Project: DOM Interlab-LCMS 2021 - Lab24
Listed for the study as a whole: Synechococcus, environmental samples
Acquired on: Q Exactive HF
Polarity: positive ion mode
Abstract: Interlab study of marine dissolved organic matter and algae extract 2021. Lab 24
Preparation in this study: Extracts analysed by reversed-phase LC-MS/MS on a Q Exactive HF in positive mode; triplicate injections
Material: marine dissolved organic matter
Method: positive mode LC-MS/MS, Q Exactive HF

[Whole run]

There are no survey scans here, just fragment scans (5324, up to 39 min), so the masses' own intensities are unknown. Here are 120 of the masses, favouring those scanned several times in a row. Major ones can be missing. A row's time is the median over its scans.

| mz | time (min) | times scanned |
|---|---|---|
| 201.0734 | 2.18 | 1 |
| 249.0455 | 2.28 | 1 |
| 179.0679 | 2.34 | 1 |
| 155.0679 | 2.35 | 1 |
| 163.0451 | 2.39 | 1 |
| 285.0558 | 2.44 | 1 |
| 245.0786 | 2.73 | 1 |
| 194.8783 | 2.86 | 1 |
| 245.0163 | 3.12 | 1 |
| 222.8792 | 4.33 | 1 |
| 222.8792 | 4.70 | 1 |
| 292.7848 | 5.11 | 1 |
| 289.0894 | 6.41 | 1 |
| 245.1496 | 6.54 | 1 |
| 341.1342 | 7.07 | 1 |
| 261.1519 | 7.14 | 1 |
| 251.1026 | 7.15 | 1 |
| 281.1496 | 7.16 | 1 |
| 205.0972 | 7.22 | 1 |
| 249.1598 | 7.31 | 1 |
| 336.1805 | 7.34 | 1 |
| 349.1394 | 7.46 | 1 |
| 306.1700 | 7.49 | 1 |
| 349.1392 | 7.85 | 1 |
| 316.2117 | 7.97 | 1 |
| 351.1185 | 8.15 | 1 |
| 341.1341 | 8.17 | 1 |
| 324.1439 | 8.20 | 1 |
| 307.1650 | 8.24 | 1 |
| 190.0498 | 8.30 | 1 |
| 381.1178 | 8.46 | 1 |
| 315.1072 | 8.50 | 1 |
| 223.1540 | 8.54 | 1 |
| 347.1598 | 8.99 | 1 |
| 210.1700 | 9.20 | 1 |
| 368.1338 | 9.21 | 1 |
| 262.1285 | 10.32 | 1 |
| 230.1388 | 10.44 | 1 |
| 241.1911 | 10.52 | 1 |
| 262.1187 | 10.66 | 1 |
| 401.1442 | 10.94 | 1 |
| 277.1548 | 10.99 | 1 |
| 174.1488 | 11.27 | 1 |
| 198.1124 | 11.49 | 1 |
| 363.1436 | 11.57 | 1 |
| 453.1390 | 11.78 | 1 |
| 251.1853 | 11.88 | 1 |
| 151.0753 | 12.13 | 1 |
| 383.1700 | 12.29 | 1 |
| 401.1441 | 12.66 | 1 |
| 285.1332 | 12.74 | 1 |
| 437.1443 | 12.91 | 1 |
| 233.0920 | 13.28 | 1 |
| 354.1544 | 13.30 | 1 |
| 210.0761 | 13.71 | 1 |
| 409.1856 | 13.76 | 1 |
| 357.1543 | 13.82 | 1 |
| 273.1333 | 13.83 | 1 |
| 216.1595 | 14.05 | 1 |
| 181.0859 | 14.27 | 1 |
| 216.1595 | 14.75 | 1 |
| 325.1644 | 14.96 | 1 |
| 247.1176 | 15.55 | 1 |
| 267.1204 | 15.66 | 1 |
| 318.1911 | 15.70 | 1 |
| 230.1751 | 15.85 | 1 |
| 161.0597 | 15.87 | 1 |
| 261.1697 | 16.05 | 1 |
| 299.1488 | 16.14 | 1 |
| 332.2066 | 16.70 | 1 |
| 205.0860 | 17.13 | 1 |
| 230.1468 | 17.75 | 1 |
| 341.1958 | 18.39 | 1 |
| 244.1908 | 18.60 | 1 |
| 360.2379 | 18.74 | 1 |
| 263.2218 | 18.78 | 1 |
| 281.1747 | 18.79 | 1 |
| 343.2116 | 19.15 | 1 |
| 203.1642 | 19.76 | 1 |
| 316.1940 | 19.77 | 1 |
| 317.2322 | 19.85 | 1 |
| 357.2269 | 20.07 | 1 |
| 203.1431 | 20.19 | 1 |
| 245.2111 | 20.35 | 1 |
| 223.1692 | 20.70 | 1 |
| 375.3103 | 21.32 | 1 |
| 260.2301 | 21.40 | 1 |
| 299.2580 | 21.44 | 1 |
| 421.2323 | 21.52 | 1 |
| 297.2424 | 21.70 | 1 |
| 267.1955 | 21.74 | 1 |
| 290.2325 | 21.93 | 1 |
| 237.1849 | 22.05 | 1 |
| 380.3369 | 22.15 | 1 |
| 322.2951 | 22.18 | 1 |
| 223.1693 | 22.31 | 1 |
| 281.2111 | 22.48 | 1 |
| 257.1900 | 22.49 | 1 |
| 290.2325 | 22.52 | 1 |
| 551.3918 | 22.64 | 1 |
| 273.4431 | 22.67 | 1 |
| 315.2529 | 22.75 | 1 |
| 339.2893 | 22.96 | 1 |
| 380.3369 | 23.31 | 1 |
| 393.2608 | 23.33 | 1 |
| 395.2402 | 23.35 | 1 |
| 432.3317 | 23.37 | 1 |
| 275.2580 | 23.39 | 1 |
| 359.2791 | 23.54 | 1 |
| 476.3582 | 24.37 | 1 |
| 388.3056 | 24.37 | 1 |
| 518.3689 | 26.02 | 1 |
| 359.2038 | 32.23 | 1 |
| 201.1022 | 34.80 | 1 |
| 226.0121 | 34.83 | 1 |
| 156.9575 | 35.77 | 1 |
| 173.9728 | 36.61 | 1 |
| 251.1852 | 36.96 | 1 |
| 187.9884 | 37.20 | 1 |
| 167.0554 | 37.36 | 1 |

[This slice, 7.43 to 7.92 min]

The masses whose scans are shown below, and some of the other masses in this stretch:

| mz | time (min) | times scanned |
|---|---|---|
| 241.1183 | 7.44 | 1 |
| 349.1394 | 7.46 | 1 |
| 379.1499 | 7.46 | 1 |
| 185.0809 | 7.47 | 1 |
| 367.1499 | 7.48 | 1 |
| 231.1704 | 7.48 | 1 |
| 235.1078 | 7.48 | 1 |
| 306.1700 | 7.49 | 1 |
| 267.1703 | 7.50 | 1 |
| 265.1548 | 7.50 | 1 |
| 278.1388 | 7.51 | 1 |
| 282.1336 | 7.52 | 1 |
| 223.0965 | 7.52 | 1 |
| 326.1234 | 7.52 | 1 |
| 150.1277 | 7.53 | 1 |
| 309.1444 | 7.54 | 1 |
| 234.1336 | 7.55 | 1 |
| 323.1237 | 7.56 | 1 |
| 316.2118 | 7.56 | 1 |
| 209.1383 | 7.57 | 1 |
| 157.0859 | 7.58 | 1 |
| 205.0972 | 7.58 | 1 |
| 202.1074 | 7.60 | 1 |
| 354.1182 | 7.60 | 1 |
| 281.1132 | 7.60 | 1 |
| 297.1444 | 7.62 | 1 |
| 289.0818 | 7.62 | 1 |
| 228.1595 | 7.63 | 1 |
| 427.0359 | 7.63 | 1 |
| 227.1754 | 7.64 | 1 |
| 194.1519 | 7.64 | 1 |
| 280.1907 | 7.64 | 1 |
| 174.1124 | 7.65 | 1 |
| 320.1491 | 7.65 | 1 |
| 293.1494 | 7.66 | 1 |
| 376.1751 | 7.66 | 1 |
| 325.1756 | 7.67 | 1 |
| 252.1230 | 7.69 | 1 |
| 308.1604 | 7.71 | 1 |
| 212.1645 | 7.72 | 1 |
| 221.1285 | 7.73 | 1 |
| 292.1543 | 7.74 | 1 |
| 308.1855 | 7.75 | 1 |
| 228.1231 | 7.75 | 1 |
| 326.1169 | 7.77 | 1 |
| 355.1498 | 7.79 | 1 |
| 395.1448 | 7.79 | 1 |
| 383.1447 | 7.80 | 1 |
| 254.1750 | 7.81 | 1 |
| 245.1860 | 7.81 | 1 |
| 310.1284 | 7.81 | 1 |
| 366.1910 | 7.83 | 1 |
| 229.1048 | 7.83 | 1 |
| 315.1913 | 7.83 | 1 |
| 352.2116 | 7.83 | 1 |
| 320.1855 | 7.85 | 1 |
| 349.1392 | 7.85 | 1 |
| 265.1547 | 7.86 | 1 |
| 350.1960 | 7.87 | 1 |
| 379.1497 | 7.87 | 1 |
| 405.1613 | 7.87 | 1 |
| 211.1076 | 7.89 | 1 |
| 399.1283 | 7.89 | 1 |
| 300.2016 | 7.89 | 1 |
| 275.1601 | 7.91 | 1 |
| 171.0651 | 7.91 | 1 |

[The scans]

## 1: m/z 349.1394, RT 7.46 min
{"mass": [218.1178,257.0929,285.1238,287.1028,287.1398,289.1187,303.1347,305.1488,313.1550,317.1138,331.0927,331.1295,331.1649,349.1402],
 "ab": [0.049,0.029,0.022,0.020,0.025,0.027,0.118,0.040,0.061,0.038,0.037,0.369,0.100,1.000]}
Ion formula C17H21N2O6+; adduct and structure open. Confidence 0.99.
Assigned peaks: 218.1178: C13H16NO2+ loss of C4H5NO4 | 257.0929: C14H13N2O3+ loss of C3H8O3 | 285.1238: C16H17N2O3+ loss of CH2O2 + H2O | 287.1028: C15H15N2O4+ loss of C2H6O2 | 287.1398: C16H19N2O3+ loss of CH2O3 | 289.1187: C15H17N2O4+ loss of C2H4O2 | 303.1347: C16H19N2O4+ loss of CH2O2 | 317.1138: C16H17N2O5+ loss of CH4O | 331.1295: C17H19N2O5+ loss of H2O | 349.1402: C17H21N2O6+ (precursor)

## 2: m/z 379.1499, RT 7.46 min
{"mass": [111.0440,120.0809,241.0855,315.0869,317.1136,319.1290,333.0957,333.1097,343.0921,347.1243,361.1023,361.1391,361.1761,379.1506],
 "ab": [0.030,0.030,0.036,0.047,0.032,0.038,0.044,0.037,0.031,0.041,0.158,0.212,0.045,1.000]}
Tentative composition C18H23N2O7+. This spectrum alone may not be enough to confirm it. Confidence 0.62.
Assigned peaks: 111.0440: C6H7O2+ | 120.0809: C8H10N+ | 241.0855: C15H13O3+ loss of C3H10N2O4 | 315.0869: C17H15O6+ | 317.1136: C16H17N2O5+ loss of C2H6O2 | 319.1290: C16H19N2O5+ loss of C2H4O2 | 347.1243: C17H19N2O6+ loss of CH4O | 361.1391: C18H21N2O6+ loss of H2O | 379.1506: C18H23N2O7+ (precursor)

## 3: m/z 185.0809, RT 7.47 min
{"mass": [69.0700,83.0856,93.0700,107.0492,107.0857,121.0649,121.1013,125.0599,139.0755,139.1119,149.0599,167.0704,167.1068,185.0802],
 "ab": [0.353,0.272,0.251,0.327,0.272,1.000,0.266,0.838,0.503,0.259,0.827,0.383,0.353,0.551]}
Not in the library, but it fragments like Hydroxyphenyllactic acid (O=C(O)C(O)Cc1ccc(O)cc1) offset by +2.0157 = +H2. So [M+H]+ of C9H12O4. Suggests two more hydrogens (a reduced form). The formula is firmer than the structure.
Assigned peaks: 69.0700: C5H9+ loss of C4H4O4 | 83.0856: C6H11+ loss of C3H2O4 | 93.0700: C7H9+ loss of C2H4O4 | 107.0492: C7H7O+ loss of C2H6O3 | 121.0649: C8H9O+ loss of CH2O2 + H2O | 125.0599: C7H9O2+ loss of C2H4O2 | 139.0755: C8H11O2+ loss of CH2O2 | 149.0599: C9H9O2+ loss of 2 H2O | 167.0704: C9H11O3+ loss of H2O | 185.0802: C9H13O4+ (precursor)

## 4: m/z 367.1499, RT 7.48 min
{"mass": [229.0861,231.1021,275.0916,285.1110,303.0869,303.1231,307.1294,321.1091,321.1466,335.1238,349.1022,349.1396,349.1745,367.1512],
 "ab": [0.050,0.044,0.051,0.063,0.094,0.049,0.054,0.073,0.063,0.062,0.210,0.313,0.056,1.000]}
Ion formula C17H23N2O7+; adduct and structure open. Another ion of the same compound would help confirm this. Confidence 0.92.
Assigned peaks: 229.0861: C14H13O3+ loss of C3H10N2O4 | 231.1021: C14H15O3+ loss of C3H8N2O4 | 275.0916: C15H15O5+ loss of C2H8N2O2 | 303.0869: C16H15O6+ | 307.1294: C15H19N2O5+ loss of C2H4O2 | 321.1091: C15H17N2O6+ loss of C2H6O | 335.1238: C16H19N2O6+ loss of CH4O | 349.1396: C17H21N2O6+ loss of H2O | 367.1512: C17H23N2O7+ (precursor)

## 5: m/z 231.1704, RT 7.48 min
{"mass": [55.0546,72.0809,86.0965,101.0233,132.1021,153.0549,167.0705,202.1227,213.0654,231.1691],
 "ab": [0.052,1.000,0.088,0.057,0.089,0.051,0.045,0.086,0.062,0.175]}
C11H23N2O3+; most likely C11H22N2O3 as [M+H]+. No structure assigned. Confidence 0.94. Class: Carboxylic acids and derivatives.
Assigned peaks: 55.0546: C4H7+ loss of C7H16N2O3 | 72.0809: C4H10N+ loss of C7H13NO3 | 86.0965: C5H12N+ loss of C6H11NO3 | 101.0233: C4H5O3+ loss of C7H18N2 | 132.1021: C6H14NO2+ loss of C5H9NO | 231.1691: C11H23N2O3+ (precursor)
Possible structures for C11H22N2O3 [M+H]+ (probability): 0.08 Valylleucine, CC(C)CC(NC(=O)C(N)C(C)C)C(=O)O | 0.05 ValylIsoleucine, CCC(C)C(NC(=O)C(N)C(C)C)C(=O)O | 0.87 none of these

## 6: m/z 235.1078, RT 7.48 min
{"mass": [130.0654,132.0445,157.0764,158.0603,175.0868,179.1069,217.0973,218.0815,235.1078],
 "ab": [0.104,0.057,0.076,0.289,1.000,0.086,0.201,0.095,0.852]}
Ion formula C12H15N2O3+; adduct and structure open. Confidence 1.00.
Assigned peaks: 130.0654: C9H8N+ loss of C3H7NO3 | 132.0445: C8H6NO+ loss of C4H9NO2 | 157.0764: C10H9N2+ loss of C2H6O3 | 158.0603: C10H8NO+ loss of C2H7NO2 | 175.0868: C10H11N2O+ loss of C2H4O2 | 179.1069: C11H15O2+ loss of CN2O | 217.0973: C12H13N2O2+ loss of H2O | 218.0815: C12H12NO3+ loss of NH3 | 235.1078: C12H15N2O3+ (precursor)

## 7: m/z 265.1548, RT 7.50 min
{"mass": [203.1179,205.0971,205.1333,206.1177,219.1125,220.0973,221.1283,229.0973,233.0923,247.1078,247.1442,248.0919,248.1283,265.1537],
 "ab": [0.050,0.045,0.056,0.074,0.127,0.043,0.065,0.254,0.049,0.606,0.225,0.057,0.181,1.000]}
Ion formula C14H21N2O3+; adduct and structure open. This scan alone may not settle the call.

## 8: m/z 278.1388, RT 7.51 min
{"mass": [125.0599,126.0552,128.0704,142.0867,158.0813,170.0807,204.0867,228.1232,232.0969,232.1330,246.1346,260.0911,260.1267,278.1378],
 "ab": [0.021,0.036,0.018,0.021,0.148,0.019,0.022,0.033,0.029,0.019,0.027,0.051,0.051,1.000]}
Ion formula C15H20NO4+; adduct and structure open. Confidence 1.00.
Assigned peaks: 125.0599: C7H9O2+ loss of C8H11NO2 | 126.0552: C6H8NO2+ loss of C9H12O2 | 128.0704: C6H10NO2+ loss of C9H10O2 | 142.0867: C7H12NO2+ loss of C8H8O2 | 158.0813: C7H12NO3+ loss of C8H8O | 170.0807: C8H12NO3+ loss of C7H8O | 228.1232: C11H18NO4+ loss of C4H2 | 232.0969: C13H14NO3+ loss of C2H6O | 232.1330: C14H18NO2+ loss of CH2O2 | 278.1378: C15H20NO4+ (precursor)

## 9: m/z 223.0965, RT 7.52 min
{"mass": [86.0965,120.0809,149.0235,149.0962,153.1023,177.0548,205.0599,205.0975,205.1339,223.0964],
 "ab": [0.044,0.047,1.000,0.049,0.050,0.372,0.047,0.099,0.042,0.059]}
C12H15O4+; most likely C12H14O4 as [M+H]+. No structure assigned. Confidence 0.97.
Assigned peaks: 149.0235: C8H5O3+ loss of C4H10O | 149.0962: C10H13O+ loss of C2H2O3 | 177.0548: C10H9O3+ loss of C2H6O | 223.0964: C12H15O4+ (precursor)

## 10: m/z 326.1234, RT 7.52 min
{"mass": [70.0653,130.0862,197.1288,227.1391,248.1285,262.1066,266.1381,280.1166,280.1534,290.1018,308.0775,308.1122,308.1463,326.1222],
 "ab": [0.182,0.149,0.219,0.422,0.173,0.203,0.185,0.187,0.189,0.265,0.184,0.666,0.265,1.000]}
[M+H]+ of C15H19NO7; a weak lead is O=C(O)CCCC(NC(Cc1ccc(O)cc1)C(=O)O)C(=O)O or something close to it. Confidence 0.69.
Assigned peaks: 70.0653: C4H8N+ | 130.0862: C6H12NO2+ loss of C9H8O5 | 248.1285: C14H18NO3+ loss of CH2O4 | 262.1066: C14H16NO4+ loss of CH2O2 + H2O | 290.1018: C15H16NO5+ loss of 2 H2O | 308.1122: C15H18NO6+ loss of H2O | 326.1222: C15H20NO7+ (precursor)
Possible structures for C15H19NO7 [M+H]+ (probability): 0.44 O=C(O)CCCC(NC(Cc1ccc(O)cc1)C(=O)O)C(=O)O | 0.56 none of these

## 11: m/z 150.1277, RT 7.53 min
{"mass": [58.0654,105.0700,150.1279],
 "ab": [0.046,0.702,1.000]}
Ion formula C10H16N+; adduct and structure open. Confidence 1.00. Class: Benzene and substituted derivatives.
Assigned peaks: 58.0654: C3H8N+ loss of C7H8 | 105.0700: C8H9+ loss of C2H7N | 150.1279: C10H16N+ (precursor)

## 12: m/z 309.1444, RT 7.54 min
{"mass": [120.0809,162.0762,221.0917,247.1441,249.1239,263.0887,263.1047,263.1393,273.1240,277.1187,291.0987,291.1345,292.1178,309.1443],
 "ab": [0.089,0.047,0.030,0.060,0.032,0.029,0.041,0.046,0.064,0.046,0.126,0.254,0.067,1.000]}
Ion formula C15H21N2O5+; adduct and structure open. Confidence 1.00.
Assigned peaks: 120.0809: C8H10N+ loss of C7H11NO5 | 162.0762: C6H12NO4+ loss of C9H9NO | 221.0917: C11H13N2O3+ loss of C4H8O2 | 247.1441: C14H19N2O2+ loss of CH2O3 | 249.1239: C13H17N2O3+ loss of C2H4O2 | 263.1393: C14H19N2O3+ loss of CH2O2 | 273.1240: C15H17N2O3+ loss of 2 H2O | 277.1187: C14H17N2O4+ loss of CH4O | 291.1345: C15H19N2O4+ loss of H2O | 292.1178: C15H18NO5+ loss of NH3 | 309.1443: C15H21N2O5+ (precursor)

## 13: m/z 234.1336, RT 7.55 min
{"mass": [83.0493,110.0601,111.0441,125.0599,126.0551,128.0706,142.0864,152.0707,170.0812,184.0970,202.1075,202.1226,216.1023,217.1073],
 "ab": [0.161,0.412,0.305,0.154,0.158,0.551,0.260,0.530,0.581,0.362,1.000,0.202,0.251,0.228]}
C10H20NO5+; most likely C10H19NO5 as [M+H]+. No structure assigned. Confidence 0.94. Class: Organooxygen compounds.
Assigned peaks: 83.0493: C5H7O+ loss of C5H13NO4 | 110.0601: C6H8NO+ | 111.0441: C6H7O2+ | 125.0599: C7H9O2+ | 126.0551: C6H8NO2+ | 128.0706: C6H10NO2+ loss of C4H10O3 | 142.0864: C7H12NO2+ loss of C3H8O3 | 152.0707: C8H10NO2+ | 170.0812: C8H12NO3+ | 184.0970: C9H14NO3+ | 202.1075: C9H16NO4+ loss of CH4O | 217.1073: C10H17O5+ loss of NH3

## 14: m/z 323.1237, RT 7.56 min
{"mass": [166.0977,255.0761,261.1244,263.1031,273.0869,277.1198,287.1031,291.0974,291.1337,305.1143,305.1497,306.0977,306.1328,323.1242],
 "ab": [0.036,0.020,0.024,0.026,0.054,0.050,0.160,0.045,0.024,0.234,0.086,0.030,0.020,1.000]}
C15H19N2O6+; most likely C15H18N2O6 as [M+H]+. No structure assigned. Confidence 0.86.
Assigned peaks: 255.0761: C14H11N2O3+ | 261.1244: C14H17N2O3+ loss of CH2O3 | 263.1031: C13H15N2O4+ loss of C2H4O2 | 273.0869: C14H13N2O4+ | 287.1031: C15H15N2O4+ loss of 2 H2O | 291.0974: C14H15N2O5+ loss of CH4O | 305.1143: C15H17N2O5+ loss of H2O | 306.0977: C15H16NO6+ loss of NH3 | 323.1242: C15H19N2O6+ (precursor)

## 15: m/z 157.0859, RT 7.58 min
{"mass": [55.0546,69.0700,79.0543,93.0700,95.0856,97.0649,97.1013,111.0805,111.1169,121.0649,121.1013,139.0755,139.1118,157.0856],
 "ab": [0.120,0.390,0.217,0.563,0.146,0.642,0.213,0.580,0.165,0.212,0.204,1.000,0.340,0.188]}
Ion formula C8H13O3+; adduct and structure open. Confidence 0.98.
Assigned peaks: 55.0546: C4H7+ loss of C4H6O3 | 69.0700: C5H9+ loss of C3H4O3 | 79.0543: C6H7+ loss of C2H6O3 | 93.0700: C7H9+ loss of CH2O2 + H2O | 95.0856: C7H11+ loss of CH2O3 | 97.0649: C6H9O+ loss of C2H4O2 | 111.0805: C7H11O+ loss of CH2O2 | 121.0649: C8H9O+ loss of 2 H2O | 139.0755: C8H11O2+ loss of H2O | 157.0856: C8H13O3+ (precursor)

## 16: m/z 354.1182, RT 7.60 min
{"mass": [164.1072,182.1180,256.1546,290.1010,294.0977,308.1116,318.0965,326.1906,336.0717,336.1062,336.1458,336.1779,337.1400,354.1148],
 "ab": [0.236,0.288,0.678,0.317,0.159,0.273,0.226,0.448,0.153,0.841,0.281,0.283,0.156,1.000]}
Tentative composition C16H20NO8+.

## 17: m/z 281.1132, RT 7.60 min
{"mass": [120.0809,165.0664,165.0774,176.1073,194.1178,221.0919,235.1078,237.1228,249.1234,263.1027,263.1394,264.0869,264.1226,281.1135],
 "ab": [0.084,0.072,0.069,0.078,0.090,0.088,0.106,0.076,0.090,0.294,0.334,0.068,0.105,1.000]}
C13H17N2O5+; most likely C13H16N2O5 as [M+H]+. No structure assigned. Confidence 0.83.
Assigned peaks: 120.0809: C8H10N+ loss of C5H7NO5 | 165.0664: C8H9N2O2+ loss of C5H8O3 | 176.1073: C11H14NO+ loss of C2H3NO4 | 194.1178: C11H16NO2+ loss of C2HNO3 | 221.0919: C11H13N2O3+ loss of C2H4O2 | 235.1078: C12H15N2O3+ loss of CH2O2 | 237.1228: C12H17N2O3+ loss of CO2 | 263.1027: C13H15N2O4+ loss of H2O | 264.0869: C13H14NO5+ loss of NH3 | 281.1135: C13H17N2O5+ (precursor)

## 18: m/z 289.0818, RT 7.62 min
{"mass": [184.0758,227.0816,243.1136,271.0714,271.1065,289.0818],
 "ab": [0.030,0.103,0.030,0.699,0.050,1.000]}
Tentative composition C14H13N2O5+. Confidence 0.89.
Assigned peaks: 184.0758: C12H10NO+ loss of C2H3NO4 | 227.0816: C13H11N2O2+ loss of CH2O3 | 271.0714: C14H11N2O4+ loss of H2O | 289.0818: C14H13N2O5+ (precursor)

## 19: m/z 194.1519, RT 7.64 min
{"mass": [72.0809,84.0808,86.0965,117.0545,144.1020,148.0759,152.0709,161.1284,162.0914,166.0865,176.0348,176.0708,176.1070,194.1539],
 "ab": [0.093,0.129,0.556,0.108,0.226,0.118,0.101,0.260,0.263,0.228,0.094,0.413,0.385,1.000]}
C12H20NO+; most likely C12H19NO as [M+H]+. No structure assigned.

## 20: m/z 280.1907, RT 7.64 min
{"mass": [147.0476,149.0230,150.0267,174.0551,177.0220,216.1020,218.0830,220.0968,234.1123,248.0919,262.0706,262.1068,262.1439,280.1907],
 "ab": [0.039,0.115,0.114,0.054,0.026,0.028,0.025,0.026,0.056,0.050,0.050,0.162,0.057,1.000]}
Tentative composition C16H26NO3+. This spectrum alone may not be enough to confirm it.

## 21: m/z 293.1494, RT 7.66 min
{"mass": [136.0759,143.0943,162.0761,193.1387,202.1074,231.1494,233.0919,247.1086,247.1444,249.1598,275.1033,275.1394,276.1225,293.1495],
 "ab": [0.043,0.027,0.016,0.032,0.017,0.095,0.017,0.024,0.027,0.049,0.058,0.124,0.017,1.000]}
C15H21N2O4+; most likely C15H20N2O4 as [M+H]+. No structure assigned. Confidence 0.78.
Assigned peaks: 136.0759: C8H10NO+ loss of C7H11NO3 | 162.0761: C6H12NO4+ loss of C9H9N | 202.1074: C9H16NO4+ loss of C6H5N | 231.1494: C14H19N2O+ loss of CH2O3 | 233.0919: C12H13N2O3+ loss of C3H8O | 247.1086: C13H15N2O3+ loss of C2H6O | 247.1444: C14H19N2O2+ loss of CH2O2 | 249.1598: C14H21N2O2+ loss of CO2 | 275.1394: C15H19N2O3+ loss of H2O | 276.1225: C15H18NO4+ loss of NH3 | 293.1495: C15H21N2O4+ (precursor)

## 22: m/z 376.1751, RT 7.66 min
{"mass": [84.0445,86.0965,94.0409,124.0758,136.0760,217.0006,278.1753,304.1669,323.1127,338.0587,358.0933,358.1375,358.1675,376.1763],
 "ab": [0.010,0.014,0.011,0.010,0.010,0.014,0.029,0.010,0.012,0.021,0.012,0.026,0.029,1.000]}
Tentative composition C20H26NO6+. Confidence 0.56.
Assigned peaks: 84.0445: C4H6NO+ | 86.0965: C5H12N+ | 94.0409: C6H6O+• | 124.0758: C7H10NO+ | 136.0760: C8H10NO+ | 278.1753: C16H24NO3+ loss of C4H2O3 | 304.1669: C18H24O4+• | 376.1763: C20H26NO6+ (precursor)

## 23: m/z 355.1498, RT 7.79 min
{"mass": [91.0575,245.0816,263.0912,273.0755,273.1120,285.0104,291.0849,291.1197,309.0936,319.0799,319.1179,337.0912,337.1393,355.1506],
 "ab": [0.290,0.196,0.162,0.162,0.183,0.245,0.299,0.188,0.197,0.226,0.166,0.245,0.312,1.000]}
Tentative composition C16H23N2O7+. Another ion of the same compound would help confirm this. Confidence 0.82.
Assigned peaks: 245.0816: C14H13O4+ | 263.0912: C14H15O5+ loss of C2H8N2O2 | 273.0755: C15H13O5+ | 291.1197: C11H19N2O7+ loss of C5H4 | 337.1393: C16H21N2O6+ loss of H2O | 355.1506: C16H23N2O7+ (precursor)

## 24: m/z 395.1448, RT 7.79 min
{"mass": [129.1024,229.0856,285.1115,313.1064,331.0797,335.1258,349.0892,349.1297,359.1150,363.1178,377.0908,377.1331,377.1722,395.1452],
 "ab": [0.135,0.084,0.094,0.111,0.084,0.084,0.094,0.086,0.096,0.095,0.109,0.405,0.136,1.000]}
Precursor loses CH4O to 363.1178. Low-mass fragments fit 129.1024 C6H13N2O+.

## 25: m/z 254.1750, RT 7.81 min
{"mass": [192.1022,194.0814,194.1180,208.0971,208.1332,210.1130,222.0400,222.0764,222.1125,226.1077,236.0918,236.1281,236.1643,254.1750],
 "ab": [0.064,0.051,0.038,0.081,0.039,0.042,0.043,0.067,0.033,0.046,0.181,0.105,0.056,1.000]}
Tentative composition C14H24NO3+. This spectrum alone may not be enough to confirm it.

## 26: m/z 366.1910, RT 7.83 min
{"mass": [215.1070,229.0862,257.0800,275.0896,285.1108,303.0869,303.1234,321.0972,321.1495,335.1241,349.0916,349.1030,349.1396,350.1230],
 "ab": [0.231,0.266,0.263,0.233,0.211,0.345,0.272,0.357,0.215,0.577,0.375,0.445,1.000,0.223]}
C19H28NO6+; most likely C19H24O6 as [M+NH4]+. No structure assigned. Much of the strong signal is not assigned to this ion.

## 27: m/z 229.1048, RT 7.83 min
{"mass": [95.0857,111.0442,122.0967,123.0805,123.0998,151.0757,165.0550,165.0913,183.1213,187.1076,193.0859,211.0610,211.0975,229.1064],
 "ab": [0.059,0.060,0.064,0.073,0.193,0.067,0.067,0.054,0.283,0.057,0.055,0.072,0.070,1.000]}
Low-mass fragments fit 122.0967 C8H12N+.

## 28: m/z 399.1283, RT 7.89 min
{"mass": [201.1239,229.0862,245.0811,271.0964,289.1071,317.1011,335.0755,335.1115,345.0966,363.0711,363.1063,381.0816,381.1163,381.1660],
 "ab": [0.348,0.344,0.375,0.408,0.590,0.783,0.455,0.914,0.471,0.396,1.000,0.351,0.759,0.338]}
Precursor loses 2 H2O to 363.1063, 3 H2O to 345.0966, CH2O2 + H2O to 335.1115.

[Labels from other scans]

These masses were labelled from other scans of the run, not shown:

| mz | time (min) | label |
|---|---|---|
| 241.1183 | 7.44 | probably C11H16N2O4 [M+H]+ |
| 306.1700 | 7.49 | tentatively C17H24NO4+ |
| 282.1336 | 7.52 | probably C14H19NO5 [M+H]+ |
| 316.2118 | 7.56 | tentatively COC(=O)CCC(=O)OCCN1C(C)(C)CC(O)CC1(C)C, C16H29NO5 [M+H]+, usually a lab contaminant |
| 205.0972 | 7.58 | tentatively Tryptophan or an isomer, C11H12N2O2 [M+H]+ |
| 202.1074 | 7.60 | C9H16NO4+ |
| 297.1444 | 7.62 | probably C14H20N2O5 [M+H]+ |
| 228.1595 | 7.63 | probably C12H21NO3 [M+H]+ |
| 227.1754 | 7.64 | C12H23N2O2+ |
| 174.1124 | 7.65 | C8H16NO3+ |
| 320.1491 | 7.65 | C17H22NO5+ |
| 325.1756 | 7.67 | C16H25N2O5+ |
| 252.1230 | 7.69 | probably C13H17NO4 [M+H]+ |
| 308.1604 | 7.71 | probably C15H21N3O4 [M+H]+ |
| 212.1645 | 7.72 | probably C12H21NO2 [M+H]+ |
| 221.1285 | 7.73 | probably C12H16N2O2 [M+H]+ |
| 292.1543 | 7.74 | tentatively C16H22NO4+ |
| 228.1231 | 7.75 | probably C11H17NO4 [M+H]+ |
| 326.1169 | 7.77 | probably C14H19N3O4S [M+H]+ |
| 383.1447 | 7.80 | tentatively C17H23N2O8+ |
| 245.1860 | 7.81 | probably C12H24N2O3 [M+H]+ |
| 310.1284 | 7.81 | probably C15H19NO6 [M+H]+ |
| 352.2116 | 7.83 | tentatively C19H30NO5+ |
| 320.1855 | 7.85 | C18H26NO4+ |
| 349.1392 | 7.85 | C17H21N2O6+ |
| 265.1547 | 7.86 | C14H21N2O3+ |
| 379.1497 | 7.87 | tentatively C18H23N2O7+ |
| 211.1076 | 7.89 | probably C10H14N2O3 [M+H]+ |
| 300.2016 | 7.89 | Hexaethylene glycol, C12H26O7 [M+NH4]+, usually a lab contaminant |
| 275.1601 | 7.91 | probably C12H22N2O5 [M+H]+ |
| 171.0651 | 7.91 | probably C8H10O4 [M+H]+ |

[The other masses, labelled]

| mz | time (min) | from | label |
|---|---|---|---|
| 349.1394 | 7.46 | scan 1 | C17H21N2O6+ |
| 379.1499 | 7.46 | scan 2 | tentatively C18H23N2O7+ |
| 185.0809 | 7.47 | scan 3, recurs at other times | probably C9H12O4 [M+H]+ (perhaps background, or a peak's tail) |
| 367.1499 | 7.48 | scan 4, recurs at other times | probably C17H23N2O7+ (perhaps background, or a peak's tail) |
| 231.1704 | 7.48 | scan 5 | probably C11H22N2O3 [M+H]+ |
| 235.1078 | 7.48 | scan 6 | C12H15N2O3+ |
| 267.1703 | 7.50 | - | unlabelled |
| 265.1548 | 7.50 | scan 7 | probably C14H21N2O3+ |
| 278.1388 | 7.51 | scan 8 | C15H20NO4+ |
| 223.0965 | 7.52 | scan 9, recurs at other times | probably C12H14O4 [M+H]+ (perhaps background, or a peak's tail) |
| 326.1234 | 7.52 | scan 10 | tentatively O=C(O)CCCC(NC(Cc1ccc(O)cc1)C(=O)O)C(=O)O or an isomer, C15H19NO7 [M+H]+ |
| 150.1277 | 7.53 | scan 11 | C10H16N+ |
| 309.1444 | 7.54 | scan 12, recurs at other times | C15H21N2O5+ (perhaps background, or a peak's tail) |
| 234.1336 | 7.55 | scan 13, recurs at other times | probably C10H19NO5 [M+H]+ (perhaps background, or a peak's tail) |
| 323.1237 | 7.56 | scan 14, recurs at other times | probably C15H18N2O6 [M+H]+ (perhaps background, or a peak's tail) |
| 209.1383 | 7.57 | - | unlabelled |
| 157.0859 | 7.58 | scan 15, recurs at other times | C8H13O3+ (perhaps background, or a peak's tail) |
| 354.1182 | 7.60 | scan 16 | tentatively C16H20NO8+ |
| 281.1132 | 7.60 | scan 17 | probably C13H16N2O5 [M+H]+ |
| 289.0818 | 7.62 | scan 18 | tentatively C14H13N2O5+ |
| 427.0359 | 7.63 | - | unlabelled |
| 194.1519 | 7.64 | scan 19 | probably C12H19NO [M+H]+ |
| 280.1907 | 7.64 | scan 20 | tentatively C16H26NO3+ |
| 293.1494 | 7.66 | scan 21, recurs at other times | probably C15H20N2O4 [M+H]+ (perhaps background, or a peak's tail) |
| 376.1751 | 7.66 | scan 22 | tentatively C20H26NO6+ |
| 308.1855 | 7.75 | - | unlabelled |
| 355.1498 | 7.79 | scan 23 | tentatively C16H23N2O7+ |
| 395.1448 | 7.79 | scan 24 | unlabelled |
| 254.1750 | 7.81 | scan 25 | tentatively C14H24NO3+ |
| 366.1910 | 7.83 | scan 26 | probably C19H24O6 [M+NH4]+ (the spectrum may be mixed) |
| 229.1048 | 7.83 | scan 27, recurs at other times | unlabelled (perhaps background, or a peak's tail) |
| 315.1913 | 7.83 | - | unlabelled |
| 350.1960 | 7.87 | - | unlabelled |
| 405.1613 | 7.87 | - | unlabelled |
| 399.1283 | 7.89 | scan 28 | unlabelled |